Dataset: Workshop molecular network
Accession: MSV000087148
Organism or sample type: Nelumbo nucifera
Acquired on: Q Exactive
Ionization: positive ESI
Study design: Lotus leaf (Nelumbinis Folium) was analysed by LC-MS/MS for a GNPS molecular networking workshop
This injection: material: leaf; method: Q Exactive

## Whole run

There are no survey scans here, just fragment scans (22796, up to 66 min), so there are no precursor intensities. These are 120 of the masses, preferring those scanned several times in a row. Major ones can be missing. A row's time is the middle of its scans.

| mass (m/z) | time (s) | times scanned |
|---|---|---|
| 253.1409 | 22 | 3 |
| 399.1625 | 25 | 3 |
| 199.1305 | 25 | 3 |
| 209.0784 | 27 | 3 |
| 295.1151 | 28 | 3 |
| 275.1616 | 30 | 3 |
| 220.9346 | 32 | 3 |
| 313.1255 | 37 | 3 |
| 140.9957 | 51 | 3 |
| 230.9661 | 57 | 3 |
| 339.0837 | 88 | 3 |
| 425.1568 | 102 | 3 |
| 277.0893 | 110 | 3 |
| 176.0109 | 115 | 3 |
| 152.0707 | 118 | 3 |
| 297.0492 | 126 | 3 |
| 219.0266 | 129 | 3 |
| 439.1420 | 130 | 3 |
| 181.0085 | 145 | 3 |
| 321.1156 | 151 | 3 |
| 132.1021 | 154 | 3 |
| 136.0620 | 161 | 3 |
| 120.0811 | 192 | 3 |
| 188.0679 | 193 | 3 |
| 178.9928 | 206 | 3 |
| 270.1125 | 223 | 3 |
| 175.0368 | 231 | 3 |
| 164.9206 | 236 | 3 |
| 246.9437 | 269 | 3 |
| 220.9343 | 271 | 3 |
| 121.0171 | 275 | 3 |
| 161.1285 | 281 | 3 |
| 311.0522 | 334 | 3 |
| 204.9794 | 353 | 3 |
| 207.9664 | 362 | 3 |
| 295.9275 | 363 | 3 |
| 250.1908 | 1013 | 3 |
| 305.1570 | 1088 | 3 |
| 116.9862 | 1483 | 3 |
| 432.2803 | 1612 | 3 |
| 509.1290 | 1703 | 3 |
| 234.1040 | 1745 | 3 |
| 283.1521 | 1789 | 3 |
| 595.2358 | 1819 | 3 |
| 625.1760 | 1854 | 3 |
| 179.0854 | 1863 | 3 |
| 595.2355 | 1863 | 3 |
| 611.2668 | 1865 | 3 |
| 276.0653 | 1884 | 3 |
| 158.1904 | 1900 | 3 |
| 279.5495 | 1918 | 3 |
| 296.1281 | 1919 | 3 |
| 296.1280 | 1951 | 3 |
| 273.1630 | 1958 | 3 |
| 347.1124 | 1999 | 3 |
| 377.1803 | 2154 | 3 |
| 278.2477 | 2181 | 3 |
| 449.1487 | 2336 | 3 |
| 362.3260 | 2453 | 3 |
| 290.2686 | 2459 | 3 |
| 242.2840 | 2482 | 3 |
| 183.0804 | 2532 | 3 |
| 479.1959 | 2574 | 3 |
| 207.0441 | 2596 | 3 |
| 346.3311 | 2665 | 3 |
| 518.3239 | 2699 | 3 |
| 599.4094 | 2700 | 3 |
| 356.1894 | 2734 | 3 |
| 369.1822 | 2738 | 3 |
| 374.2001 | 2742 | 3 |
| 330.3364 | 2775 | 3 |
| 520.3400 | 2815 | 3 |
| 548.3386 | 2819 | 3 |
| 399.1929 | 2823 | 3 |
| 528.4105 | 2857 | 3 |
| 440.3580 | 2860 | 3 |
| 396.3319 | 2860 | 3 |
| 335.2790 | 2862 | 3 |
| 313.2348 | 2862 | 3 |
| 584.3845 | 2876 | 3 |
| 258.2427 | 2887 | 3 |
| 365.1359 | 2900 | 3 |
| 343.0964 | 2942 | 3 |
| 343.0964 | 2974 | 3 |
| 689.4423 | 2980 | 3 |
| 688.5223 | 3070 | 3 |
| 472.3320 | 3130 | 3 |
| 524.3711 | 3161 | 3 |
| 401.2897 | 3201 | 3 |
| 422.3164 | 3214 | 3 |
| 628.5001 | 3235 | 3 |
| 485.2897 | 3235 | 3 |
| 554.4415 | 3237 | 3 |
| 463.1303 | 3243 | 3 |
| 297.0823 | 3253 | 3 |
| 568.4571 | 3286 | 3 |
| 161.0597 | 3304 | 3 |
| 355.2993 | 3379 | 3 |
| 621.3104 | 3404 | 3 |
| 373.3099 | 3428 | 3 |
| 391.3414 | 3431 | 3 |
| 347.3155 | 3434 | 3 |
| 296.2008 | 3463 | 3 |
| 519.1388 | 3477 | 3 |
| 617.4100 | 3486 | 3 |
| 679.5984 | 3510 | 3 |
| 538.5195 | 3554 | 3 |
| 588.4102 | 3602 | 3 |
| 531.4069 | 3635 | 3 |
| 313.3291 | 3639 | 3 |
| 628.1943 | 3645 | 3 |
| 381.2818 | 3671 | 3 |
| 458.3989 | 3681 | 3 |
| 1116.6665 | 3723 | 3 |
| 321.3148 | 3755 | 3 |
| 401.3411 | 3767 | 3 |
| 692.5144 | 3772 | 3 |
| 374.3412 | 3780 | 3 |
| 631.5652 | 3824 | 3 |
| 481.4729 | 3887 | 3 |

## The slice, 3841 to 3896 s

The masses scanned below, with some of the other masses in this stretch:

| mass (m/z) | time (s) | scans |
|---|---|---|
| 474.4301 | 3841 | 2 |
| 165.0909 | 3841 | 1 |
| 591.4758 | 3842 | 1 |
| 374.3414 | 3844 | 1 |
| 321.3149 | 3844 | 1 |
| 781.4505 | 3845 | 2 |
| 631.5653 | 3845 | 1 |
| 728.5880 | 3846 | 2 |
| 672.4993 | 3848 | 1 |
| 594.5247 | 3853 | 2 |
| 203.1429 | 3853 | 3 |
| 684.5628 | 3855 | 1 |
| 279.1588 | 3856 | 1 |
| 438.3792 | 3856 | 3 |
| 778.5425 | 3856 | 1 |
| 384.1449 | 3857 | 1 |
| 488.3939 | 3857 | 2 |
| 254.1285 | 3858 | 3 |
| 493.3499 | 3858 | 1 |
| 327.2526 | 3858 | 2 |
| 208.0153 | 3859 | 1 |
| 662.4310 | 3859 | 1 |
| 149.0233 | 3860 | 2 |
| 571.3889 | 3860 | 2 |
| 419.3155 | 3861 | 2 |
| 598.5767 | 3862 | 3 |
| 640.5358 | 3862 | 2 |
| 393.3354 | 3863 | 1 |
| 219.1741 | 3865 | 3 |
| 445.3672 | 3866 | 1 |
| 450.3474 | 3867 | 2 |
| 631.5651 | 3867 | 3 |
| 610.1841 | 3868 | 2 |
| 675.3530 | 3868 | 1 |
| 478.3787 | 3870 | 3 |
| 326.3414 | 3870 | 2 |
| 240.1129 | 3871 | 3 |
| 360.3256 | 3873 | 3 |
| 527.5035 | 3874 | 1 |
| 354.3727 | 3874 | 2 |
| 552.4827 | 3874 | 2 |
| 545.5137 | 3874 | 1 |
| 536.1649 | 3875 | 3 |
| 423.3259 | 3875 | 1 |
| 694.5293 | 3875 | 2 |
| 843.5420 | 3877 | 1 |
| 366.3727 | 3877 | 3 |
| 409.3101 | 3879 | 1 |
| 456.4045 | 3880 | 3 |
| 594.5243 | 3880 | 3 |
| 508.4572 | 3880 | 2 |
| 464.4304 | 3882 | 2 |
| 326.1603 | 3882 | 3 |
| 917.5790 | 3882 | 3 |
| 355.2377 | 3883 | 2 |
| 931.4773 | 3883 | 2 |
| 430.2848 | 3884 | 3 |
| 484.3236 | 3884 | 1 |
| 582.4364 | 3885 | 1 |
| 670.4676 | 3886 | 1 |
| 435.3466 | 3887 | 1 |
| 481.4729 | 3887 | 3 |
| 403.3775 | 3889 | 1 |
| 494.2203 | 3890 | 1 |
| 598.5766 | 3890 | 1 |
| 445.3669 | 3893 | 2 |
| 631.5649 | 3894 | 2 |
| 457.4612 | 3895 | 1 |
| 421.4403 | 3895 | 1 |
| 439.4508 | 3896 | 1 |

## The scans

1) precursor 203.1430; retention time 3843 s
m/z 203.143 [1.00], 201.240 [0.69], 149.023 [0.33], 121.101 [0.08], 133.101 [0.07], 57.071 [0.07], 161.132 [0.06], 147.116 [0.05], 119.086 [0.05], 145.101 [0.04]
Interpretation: Tentative composition C14H19O+.

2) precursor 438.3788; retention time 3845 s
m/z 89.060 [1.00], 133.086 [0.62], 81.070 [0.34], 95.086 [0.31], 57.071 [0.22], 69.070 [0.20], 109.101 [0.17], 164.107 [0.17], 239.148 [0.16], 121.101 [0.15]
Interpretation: By mass alone: 164.107 C10H14NO+, 133.086 C6H13O3+, 121.101 C9H13+, 109.101 C8H13+, 95.086 C7H11+, 89.060 C4H9O2+, 81.070 C6H9+. Commonly read as 133.086 (polyethylene glycol unit), 89.060 (polyethylene glycol unit), though other structures fit. Formula: undetermined. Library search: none.

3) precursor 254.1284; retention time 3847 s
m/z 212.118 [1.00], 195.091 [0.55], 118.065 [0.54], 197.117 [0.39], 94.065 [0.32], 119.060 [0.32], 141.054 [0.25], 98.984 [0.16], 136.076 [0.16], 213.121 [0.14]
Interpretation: C15H16N3O+; most likely C15H15N3O as [M+H]+. No structure assigned. (p = 0.93). Likely class: Benzene and substituted derivatives.
Chance of each structure for C15H15N3O [M+H]+:
- N-(N,N'-diphenylcarbamimidoyl)acetamide, CC(=O)NC(=Nc1ccccc1)Nc1ccccc1 (0.14)
- CC(=O)N(C(N)=Nc1ccccc1)c1ccccc1 (in silico) (0.04)
- something else (0.82)
Peak formulas, by exact mass:
- 94.065 = C6H8N+
- 118.065 = C8H8N+
- 119.060 = C7H7N2+
- 136.076 = C8H10NO+
- 195.091 = C13H11N2+ (loss of C2H5NO)
- 212.118 = C13H14N3+ (loss of C2H2O)

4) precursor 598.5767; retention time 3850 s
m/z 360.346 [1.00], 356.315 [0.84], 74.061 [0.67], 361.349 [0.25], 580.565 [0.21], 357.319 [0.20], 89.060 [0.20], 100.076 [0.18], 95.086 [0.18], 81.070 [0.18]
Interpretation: C37H76NO4+; most likely C37H75NO4 as [M+H]+. No structure assigned. (p = 0.99). Likely class: Fatty Acyls.
Chance of each structure for C37H75NO4 [M+H]+:
- CCCCCCCCCCCCCCCCOCC(O)CN(CCO)C(=O)CCCCCCCCCCCCCCC (0.50)
- something else (0.50)
Peak formulas, by exact mass:
- 74.061 = C3H8NO+
- 81.070 = C6H9+
- 95.086 = C7H11+
- 100.076 = C5H10NO+
- 356.315 = C21H42NO3+
- 580.565 = C37H74NO3+ (loss of H2O)

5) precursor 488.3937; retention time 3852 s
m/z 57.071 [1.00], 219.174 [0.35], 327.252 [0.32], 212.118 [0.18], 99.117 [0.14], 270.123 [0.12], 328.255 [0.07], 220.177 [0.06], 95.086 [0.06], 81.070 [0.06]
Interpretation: C27H54NO6+; most likely C27H50O6 as [M+NH4]+. No structure assigned. (p = 0.91).
Peak formulas, by exact mass:
- 57.071 = C4H9+
- 81.070 = C6H9+
- 95.086 = C7H11+
- 99.117 = C7H15+
- 219.174 = C15H23O+

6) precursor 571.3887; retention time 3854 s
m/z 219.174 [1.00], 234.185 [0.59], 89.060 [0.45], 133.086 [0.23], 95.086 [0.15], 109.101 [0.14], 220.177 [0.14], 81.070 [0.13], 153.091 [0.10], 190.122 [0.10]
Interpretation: By mass alone: 133.086 C6H13O3+, 109.101 C8H13+, 95.086 C7H11+, 89.060 C4H9O2+, 81.070 C6H9+. Commonly read as 133.086 (polyethylene glycol unit), 89.060 (polyethylene glycol unit), though other structures fit. Formula: undetermined. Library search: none.

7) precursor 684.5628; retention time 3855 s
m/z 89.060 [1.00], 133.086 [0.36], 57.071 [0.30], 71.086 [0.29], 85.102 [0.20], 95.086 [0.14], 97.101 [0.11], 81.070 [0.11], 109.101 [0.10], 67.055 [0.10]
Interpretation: Tentatively CCCCCCCCCCCCCCCCCCOCCOCCOCCOCCOCCOCCOCCOCCOCCO or a related isomer (C36H74O10, [M+NH4]+). (p = 0.60). Likely class: Organooxygen compounds.
Peak formulas, by exact mass:
- 57.071 = C4H9+
- 67.055 = C5H7+
- 71.086 = C5H11+
- 81.070 = C6H9+
- 85.102 = C6H13+
- 95.086 = C7H11+
- 97.101 = C7H13+
- 109.101 = C8H13+

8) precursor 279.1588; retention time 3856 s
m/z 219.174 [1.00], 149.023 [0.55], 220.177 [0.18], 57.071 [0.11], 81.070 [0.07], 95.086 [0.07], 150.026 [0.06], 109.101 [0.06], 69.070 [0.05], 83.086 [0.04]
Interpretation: Tentatively Diisobutyl phthalate, CC(C)COC(=O)c1ccccc1C(=O)OCC(C)C or a related isomer (C16H22O4, [M+H]+). (p = 0.55). Likely class: Benzene and substituted derivatives.
Peak formulas, by exact mass:
- 57.071 = C4H9+
- 69.070 = C5H9+
- 81.070 = C6H9+
- 83.086 = C6H11+
- 95.086 = C7H11+
- 109.101 = C8H13+
- 149.023 = C8H5O3+

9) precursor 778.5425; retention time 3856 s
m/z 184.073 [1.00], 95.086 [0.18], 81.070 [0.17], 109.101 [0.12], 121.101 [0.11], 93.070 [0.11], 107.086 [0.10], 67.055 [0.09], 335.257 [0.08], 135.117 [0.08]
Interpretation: By mass alone: 135.117 C10H15+, 121.101 C9H13+, 109.101 C8H13+, 107.086 C8H11+, 95.086 C7H11+, 93.070 C7H9+, 81.070 C6H9+. Formula: undetermined. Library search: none.

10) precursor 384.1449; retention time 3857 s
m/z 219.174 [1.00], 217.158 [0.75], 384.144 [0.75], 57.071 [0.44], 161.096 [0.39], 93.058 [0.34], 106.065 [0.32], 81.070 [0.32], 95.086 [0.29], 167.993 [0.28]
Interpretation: By mass alone: 161.096 C11H13O+, 106.065 C7H8N+, 95.086 C7H11+, 81.070 C6H9+. Formula: undetermined. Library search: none.

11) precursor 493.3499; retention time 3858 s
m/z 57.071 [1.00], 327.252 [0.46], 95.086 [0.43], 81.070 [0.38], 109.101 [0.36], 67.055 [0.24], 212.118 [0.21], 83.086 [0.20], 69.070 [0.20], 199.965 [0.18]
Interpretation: Elutes with scan 5, and together they fit one molecule, C27H50O6, as [M+NH4]+ there and [M+Na]+ here. So this ion is probably C27H50NaO6+.
Peak formulas, by exact mass:
- 57.071 = C4H9+
- 67.055 = C5H7+
- 69.070 = C5H9+
- 81.070 = C6H9+
- 83.086 = C6H11+
- 95.086 = C7H11+
- 109.101 = C8H13+

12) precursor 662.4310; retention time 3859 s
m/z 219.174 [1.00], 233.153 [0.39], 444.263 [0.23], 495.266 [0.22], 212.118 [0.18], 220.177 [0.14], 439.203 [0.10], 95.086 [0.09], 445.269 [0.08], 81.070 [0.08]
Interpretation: By mass alone: 95.086 C7H11+, 81.070 C6H9+. Formula: undetermined. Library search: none.

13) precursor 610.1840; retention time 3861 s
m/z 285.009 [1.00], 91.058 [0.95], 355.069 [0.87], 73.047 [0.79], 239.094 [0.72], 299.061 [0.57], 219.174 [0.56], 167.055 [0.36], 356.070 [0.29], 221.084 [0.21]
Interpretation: Reads as siloxane background ion. (p = 0.95)

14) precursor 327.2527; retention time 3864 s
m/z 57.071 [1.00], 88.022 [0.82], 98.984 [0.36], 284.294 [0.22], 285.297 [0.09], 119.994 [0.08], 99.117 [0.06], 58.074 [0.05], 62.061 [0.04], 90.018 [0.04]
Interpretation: Tentative composition C19H35O4+. Much of the strong signal is not assigned to this ion.

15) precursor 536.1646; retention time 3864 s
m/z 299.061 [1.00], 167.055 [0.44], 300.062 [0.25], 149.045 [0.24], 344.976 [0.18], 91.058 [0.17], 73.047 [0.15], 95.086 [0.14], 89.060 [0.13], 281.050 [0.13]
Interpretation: By mass alone: 149.045 C5H9O5+, 95.086 C7H11+, 89.060 C4H9O2+. Formula: undetermined. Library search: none.

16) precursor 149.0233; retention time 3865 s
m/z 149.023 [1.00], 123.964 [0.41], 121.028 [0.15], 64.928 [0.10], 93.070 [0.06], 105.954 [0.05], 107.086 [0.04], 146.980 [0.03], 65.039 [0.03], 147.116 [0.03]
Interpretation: Tentative composition C8H5O3+.

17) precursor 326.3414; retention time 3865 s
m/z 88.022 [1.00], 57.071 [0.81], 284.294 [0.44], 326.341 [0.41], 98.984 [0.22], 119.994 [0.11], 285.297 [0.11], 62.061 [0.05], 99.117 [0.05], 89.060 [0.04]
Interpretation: Tentative composition C21H44NO+. This spectrum alone may not be enough to confirm it.

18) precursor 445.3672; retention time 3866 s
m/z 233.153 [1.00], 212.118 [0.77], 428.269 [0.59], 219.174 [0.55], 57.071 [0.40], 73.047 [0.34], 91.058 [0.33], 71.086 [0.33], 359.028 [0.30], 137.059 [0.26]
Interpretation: Formula: undetermined. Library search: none.

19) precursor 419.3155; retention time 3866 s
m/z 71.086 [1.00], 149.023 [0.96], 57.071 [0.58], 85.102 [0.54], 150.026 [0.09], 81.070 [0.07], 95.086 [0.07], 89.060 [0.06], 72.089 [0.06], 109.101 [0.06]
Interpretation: C26H43O4+; most likely C26H42O4 as [M+H]+. No structure assigned. (p = 0.96). Likely class: Benzene and substituted derivatives.
Peak formulas, by exact mass:
- 57.071 = C4H9+
- 71.086 = C5H11+
- 81.070 = C6H9+
- 85.102 = C6H13+
- 95.086 = C7H11+
- 109.101 = C8H13+
- 149.023 = C8H5O3+

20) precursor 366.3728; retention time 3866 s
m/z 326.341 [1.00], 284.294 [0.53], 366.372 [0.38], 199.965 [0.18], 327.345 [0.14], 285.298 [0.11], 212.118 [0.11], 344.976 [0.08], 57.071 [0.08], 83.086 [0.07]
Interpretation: Tentative composition C24H48NO+. (p = 0.83).
Peak formulas, by exact mass:
- 57.071 = C4H9+
- 83.086 = C6H11+
- 284.294 = C18H38NO+ (loss of C6H10)
- 326.341 = C21H44NO+ (loss of C3H4)
- 366.372 = precursor

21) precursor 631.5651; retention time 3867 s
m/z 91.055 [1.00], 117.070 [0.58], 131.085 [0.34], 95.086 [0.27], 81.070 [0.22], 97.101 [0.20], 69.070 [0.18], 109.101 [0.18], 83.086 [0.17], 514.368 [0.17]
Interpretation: Tentative formulas, best first: C41H75O4+, score 0.73. If right, neutral C41H74O4, [M+H]+. Assuming C41H75O4+: fragments: 131.085 C10H11+, 117.070 C9H9+, 109.101 C8H13+, 97.101 C7H13+, 95.086 C7H11+, 91.055 C7H7+, 83.086 C6H11+, 81.070 C6H9+, 69.070 C5H9+. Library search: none.

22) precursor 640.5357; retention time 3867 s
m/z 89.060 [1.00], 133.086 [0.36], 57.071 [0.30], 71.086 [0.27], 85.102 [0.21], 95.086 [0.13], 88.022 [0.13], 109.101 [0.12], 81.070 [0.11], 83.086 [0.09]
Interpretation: Tentatively CCCCCCCCCCCCCCCCCCOCCOCCOCCOCCOCCOCCOCCOCCO or a related isomer (C34H70O9, [M+NH4]+). (p = 0.59). Likely class: Organooxygen compounds.
Peak formulas, by exact mass:
- 57.071 = C4H9+
- 71.086 = C5H11+
- 81.070 = C6H9+
- 83.086 = C6H11+
- 85.102 = C6H13+
- 95.086 = C7H11+
- 109.101 = C8H13+

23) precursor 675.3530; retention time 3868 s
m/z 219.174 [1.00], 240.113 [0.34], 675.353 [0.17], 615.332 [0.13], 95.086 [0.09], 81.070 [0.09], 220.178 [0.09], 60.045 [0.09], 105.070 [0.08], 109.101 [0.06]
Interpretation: Neutral losses: C2H4O2 to 615.332. By mass alone: 109.101 C8H13+, 105.070 C8H9+, 95.086 C7H11+, 81.070 C6H9+. Formula: undetermined. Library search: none.

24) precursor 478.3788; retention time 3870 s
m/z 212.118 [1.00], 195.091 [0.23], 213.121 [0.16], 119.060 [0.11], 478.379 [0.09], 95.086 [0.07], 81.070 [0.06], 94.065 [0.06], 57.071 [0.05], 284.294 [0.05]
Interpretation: C31H48N3O+; most likely C31H47N3O as [M+H]+. No structure assigned. (p = 0.91). Likely class: Benzene and substituted derivatives.
Chance of each structure for C31H47N3O [M+H]+:
- CCCCCCCCCCCCCCCCCC(=O)NC(=Nc1ccccc1)Nc1ccccc1 (in silico) (0.20)
- something else (0.80)
Peak formulas, by exact mass:
- 57.071 = C4H9+
- 81.070 = C6H9+
- 94.065 = C6H8N+
- 95.086 = C7H11+
- 119.060 = C7H7N2+
- 195.091 = C13H11N2+
- 212.118 = C13H14N3+
- 284.294 = C18H38NO+
- 478.379 = precursor

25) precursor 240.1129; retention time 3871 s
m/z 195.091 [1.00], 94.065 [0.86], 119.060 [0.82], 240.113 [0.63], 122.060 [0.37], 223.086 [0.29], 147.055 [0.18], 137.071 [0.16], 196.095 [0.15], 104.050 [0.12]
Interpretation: The ion is C14H14N3O+. (p = 0.99).
Peak formulas, by exact mass:
- 94.065 = C6H8N+
- 104.050 = C7H6N+
- 119.060 = C7H7N2+
- 122.060 = C7H8NO+
- 137.071 = C7H9N2O+
- 147.055 = C8H7N2O+ (loss of C6H7N)
- 195.091 = C13H11N2+ (loss of CH3NO)
- 223.086 = C14H11N2O+ (loss of NH3)
- 240.113 = precursor

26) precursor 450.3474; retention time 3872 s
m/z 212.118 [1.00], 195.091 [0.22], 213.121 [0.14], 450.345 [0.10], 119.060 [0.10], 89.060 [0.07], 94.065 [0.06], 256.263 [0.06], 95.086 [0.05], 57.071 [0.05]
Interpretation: C29H44N3O+; most likely C29H43N3O as [M+H]+. No structure assigned. (p = 0.93).
Chance of each structure for C29H43N3O [M+H]+:
- CCCCCCCCCCCCCCCC(=O)NC(=Nc1ccccc1)Nc1ccccc1 (in silico) (0.22)
- something else (0.78)
Peak formulas, by exact mass:
- 57.071 = C4H9+
- 94.065 = C6H8N+
- 95.086 = C7H11+
- 119.060 = C7H7N2+
- 195.091 = C13H11N2+
- 212.118 = C13H14N3+
- 256.263 = C16H34NO+
- 450.345 = precursor

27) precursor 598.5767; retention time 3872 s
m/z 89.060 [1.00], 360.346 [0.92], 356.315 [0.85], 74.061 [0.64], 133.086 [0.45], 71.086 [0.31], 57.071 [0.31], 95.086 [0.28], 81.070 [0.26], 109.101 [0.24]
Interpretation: C37H76NO4+; most likely C37H75NO4 as [M+H]+. No structure assigned. (p = 0.99). Likely class: Fatty Acyls.
Chance of each structure for C37H75NO4 [M+H]+:
- CCCCCCCCCCCCCCCCOCC(O)CN(CCO)C(=O)CCCCCCCCCCCCCCC (0.50)
- something else (0.50)
Peak formulas, by exact mass:
- 57.071 = C4H9+
- 71.086 = C5H11+
- 74.061 = C3H8NO+
- 81.070 = C6H9+
- 95.086 = C7H11+
- 109.101 = C8H13+

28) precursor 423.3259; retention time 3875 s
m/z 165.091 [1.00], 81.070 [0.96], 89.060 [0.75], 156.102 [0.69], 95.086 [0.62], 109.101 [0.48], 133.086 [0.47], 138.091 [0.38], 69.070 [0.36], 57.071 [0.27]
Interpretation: The ion is C29H43O2+. (p = 1.00). Likely class: Prenol lipids.
Peak formulas, by exact mass:
- 57.071 = C4H9+
- 69.070 = C5H9+
- 81.070 = C6H9+
- 95.086 = C7H11+
- 109.101 = C8H13+
- 165.091 = C10H13O2+

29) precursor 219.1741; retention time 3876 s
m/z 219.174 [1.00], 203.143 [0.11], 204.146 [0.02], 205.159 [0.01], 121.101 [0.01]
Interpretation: The ion is C15H23O+. May be an in-source fragment. (p = 0.99).
Peak formulas, by exact mass:
- 121.101 = C9H13+ (loss of C6H10O)
- 203.143 = C14H19O+ (loss of CH4)
- 205.159 = C14H21O+ (loss of CH2)
- 219.174 = precursor

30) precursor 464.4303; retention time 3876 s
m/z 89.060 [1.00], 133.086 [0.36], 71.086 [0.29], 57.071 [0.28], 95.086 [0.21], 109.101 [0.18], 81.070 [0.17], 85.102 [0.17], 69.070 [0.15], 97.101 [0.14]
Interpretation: C26H58NO5+; most likely C26H54O5 as [M+NH4]+. No structure assigned. (p = 0.94).
Chance of each structure for C26H54O5 [M+NH4]+:
- 2-[2-[2-(2-octadecoxyethoxy)ethoxy]ethoxy]ethanol, CCCCCCCCCCCCCCCCCCOCCOCCOCCOCCO (0.46)
- something else (0.54)
Peak formulas, by exact mass:
- 57.071 = C4H9+
- 69.070 = C5H9+
- 71.086 = C5H11+
- 81.070 = C6H9+
- 85.102 = C6H13+
- 95.086 = C7H11+
- 97.101 = C7H13+
- 109.101 = C8H13+

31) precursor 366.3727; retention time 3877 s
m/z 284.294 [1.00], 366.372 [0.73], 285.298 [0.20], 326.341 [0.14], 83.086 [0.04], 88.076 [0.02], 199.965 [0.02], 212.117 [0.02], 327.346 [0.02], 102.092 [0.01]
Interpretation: The ion is C24H48NO+. (p = 1.00). Likely class: Fatty Acyls.
Peak formulas, by exact mass:
- 284.294 = C18H38NO+ (loss of C6H10)
- 326.341 = C21H44NO+ (loss of C3H4)
- 366.372 = precursor

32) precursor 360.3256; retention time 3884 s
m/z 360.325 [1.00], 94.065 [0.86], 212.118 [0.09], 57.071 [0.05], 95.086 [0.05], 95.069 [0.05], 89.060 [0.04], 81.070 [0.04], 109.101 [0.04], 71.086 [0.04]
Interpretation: C24H42NO+; most likely C24H41NO as [M+H]+. No structure assigned. (p = 0.85).
Chance of each structure for C24H41NO [M+H]+:
- N-phenyloctadecanamide, CCCCCCCCCCCCCCCCCC(=O)Nc1ccccc1 (0.17)
- something else (0.83)
Peak formulas, by exact mass:
- 57.071 = C4H9+
- 71.086 = C5H11+
- 81.070 = C6H9+
- 94.065 = C6H8N+
- 95.086 = C7H11+
- 109.101 = C8H13+
- 360.325 = precursor

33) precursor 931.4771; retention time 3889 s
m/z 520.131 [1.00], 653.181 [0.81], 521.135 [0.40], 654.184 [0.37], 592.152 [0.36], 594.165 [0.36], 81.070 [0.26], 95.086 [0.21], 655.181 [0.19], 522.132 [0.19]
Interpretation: By mass alone: 95.086 C7H11+, 81.070 C6H9+. Formula: undetermined. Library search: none.

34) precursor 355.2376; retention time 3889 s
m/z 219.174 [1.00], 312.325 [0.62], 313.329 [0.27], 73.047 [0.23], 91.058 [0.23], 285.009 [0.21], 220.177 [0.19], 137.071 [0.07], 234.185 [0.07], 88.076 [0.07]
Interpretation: Tentatively 1-[(3,5-ditert-butyl-4-hydroxyphenyl)methyl]-3-phenylurea, CC(C)(C)c1cc(CNC(=O)Nc2ccccc2)cc(C(C)(C)C)c1O or a related isomer (C22H30N2O2, [M+H]+). Much of the strong signal is not assigned to this ion.

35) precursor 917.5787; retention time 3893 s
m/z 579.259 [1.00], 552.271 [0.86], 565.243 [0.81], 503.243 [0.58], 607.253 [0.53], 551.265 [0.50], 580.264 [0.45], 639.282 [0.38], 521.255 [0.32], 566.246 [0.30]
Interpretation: Formula: undetermined. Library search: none.

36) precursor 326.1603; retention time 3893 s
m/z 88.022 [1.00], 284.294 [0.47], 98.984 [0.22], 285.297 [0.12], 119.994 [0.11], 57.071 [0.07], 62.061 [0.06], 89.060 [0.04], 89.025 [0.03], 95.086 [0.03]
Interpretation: C17H28NOS2+; most likely C17H27NOS2 as [M+H]+. No structure assigned. (p = 0.89).
Chance of each structure for C17H27NOS2 [M+H]+:
- CN(C)C(=S)Sc1cc(C(C)(C)C)c(O)c(C(C)(C)C)c1 (0.59)
- something else (0.41)
Peak formulas, by exact mass:
- 57.071 = C4H9+
- 62.061 = C2H8NO+
- 88.022 = C3H6NS+
- 119.994 = C3H6NS2+

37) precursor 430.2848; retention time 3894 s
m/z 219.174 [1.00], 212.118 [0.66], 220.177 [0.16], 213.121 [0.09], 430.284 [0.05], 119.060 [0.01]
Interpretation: Tentative composition C28H36N3O+. (p = 0.63).
Chance of each structure for C28H35N3O [M+H]+:
- CC(C)(C)c1cc(CNC(=Nc2ccccc2)Nc2ccccc2)cc(C(C)(C)C)c1O (in silico) (0.13)
- something else (0.87)
Peak formulas, by exact mass:
- 212.118 = C13H14N3+
- 219.174 = C15H23O+
- 430.284 = precursor

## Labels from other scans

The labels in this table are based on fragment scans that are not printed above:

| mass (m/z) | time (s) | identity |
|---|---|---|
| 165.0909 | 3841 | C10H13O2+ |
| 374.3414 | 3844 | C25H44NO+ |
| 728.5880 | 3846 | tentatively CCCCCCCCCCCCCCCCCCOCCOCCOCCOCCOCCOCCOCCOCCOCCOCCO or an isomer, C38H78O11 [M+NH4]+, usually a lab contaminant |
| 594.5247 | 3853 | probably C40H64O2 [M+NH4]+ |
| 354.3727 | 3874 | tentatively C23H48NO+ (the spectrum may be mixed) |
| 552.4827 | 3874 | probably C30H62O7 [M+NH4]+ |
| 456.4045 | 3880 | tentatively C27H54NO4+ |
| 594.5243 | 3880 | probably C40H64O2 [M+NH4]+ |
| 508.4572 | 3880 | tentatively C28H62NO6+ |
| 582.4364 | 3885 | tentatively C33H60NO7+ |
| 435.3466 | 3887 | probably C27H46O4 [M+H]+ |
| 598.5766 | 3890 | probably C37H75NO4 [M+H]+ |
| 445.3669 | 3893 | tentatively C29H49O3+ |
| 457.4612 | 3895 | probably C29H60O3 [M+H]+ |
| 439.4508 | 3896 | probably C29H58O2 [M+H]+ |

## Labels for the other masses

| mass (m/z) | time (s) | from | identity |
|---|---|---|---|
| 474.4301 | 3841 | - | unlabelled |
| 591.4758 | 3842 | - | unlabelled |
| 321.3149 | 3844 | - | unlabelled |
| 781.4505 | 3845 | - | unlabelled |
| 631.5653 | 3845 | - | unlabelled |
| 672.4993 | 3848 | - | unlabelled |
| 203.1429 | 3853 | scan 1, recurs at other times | tentatively C14H19O+ (perhaps background, or a peak's tail) |
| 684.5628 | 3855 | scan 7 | tentatively CCCCCCCCCCCCCCCCCCOCCOCCOCCOCCOCCOCCOCCOCCOCCO or an isomer, C36H74O10 [M+NH4]+, usually a lab contaminant |
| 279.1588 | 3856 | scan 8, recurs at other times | tentatively Diisobutyl phthalate or an isomer, C16H22O4 [M+H]+, usually a lab contaminant (perhaps background, or a peak's tail) |
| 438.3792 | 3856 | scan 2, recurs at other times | unlabelled (perhaps background, or a peak's tail) |
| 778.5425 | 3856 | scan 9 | unlabelled |
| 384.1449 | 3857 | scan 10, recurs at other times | unlabelled (perhaps background, or a peak's tail) |
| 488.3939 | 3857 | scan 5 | probably C27H50O6 [M+NH4]+ |
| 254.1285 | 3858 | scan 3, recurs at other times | probably C15H15N3O [M+H]+ (perhaps background, or a peak's tail) |
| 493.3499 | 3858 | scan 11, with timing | probably [M+Na]+ of the molecule that gives 488.3939 (C27H50O6) |
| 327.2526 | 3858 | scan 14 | tentatively C19H35O4+ (the spectrum may be mixed) |
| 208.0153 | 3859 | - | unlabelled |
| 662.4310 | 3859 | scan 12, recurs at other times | unlabelled (perhaps background, or a peak's tail) |
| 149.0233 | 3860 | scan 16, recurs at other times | tentatively C8H5O3+ (perhaps background, or a peak's tail) |
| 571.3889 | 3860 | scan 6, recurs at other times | unlabelled (perhaps background, or a peak's tail) |
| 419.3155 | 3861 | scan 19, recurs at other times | probably C26H42O4 [M+H]+ (perhaps background, or a peak's tail) |
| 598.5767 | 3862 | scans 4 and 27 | probably C37H75NO4 [M+H]+ |
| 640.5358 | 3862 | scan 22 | tentatively CCCCCCCCCCCCCCCCCCOCCOCCOCCOCCOCCOCCOCCOCCO or an isomer, C34H70O9 [M+NH4]+, usually a lab contaminant |
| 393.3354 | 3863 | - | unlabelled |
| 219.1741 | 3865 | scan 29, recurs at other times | C15H23O+ (perhaps background, or a peak's tail) |
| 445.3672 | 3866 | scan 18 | unlabelled |
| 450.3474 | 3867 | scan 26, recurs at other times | probably C29H43N3O [M+H]+ (perhaps background, or a peak's tail) |
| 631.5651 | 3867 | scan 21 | unlabelled |
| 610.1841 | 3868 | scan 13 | probably a siloxane background ion |
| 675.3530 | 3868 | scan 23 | unlabelled |
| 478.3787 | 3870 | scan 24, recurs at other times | probably C31H47N3O [M+H]+ (perhaps background, or a peak's tail) |
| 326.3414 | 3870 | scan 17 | tentatively C21H44NO+ |
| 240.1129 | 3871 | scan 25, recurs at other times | C14H14N3O+ (perhaps background, or a peak's tail) |
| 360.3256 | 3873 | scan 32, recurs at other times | probably C24H41NO [M+H]+ (perhaps background, or a peak's tail) |
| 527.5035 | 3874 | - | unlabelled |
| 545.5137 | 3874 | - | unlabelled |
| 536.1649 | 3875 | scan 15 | unlabelled |
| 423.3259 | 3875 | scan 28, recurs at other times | C29H43O2+ (perhaps background, or a peak's tail) |
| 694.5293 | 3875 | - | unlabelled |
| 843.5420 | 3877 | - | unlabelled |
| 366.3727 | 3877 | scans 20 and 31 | tentatively C24H48NO+ |
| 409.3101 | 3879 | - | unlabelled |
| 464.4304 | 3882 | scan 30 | probably C26H54O5 [M+NH4]+ |
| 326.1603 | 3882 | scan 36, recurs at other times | probably C17H27NOS2 [M+H]+ (perhaps background, or a peak's tail) |
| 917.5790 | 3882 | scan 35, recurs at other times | unlabelled (perhaps background, or a peak's tail) |
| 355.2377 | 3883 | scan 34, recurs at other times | tentatively 1-[(3,5-ditert-butyl-4-hydroxyphenyl)methyl]-3-phenylurea or an isomer, C22H30N2O2 [M+H]+ (the spectrum may be mixed) (perhaps background, or a peak's tail) |
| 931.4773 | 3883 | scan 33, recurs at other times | unlabelled (perhaps background, or a peak's tail) |
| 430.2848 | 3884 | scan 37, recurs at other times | tentatively C28H36N3O+ (perhaps background, or a peak's tail) |
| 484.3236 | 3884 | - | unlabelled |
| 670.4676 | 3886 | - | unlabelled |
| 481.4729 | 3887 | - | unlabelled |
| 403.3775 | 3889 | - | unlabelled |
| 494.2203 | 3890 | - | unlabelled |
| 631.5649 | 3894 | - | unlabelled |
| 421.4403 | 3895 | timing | probably [M+H-2H2O]+ of the molecule that gives 457.4612 (C29H60O3) |

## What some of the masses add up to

- At 3857 s, 2 masses probably come from one molecule, C27H50O6: 488.3939 [M+NH4]+ and 493.3499 [M+Na]+.
- At 3895 s, 2 masses probably come from one molecule, C29H60O3: 457.4612 [M+H]+ and 421.4403 [M+H-2H2O]+.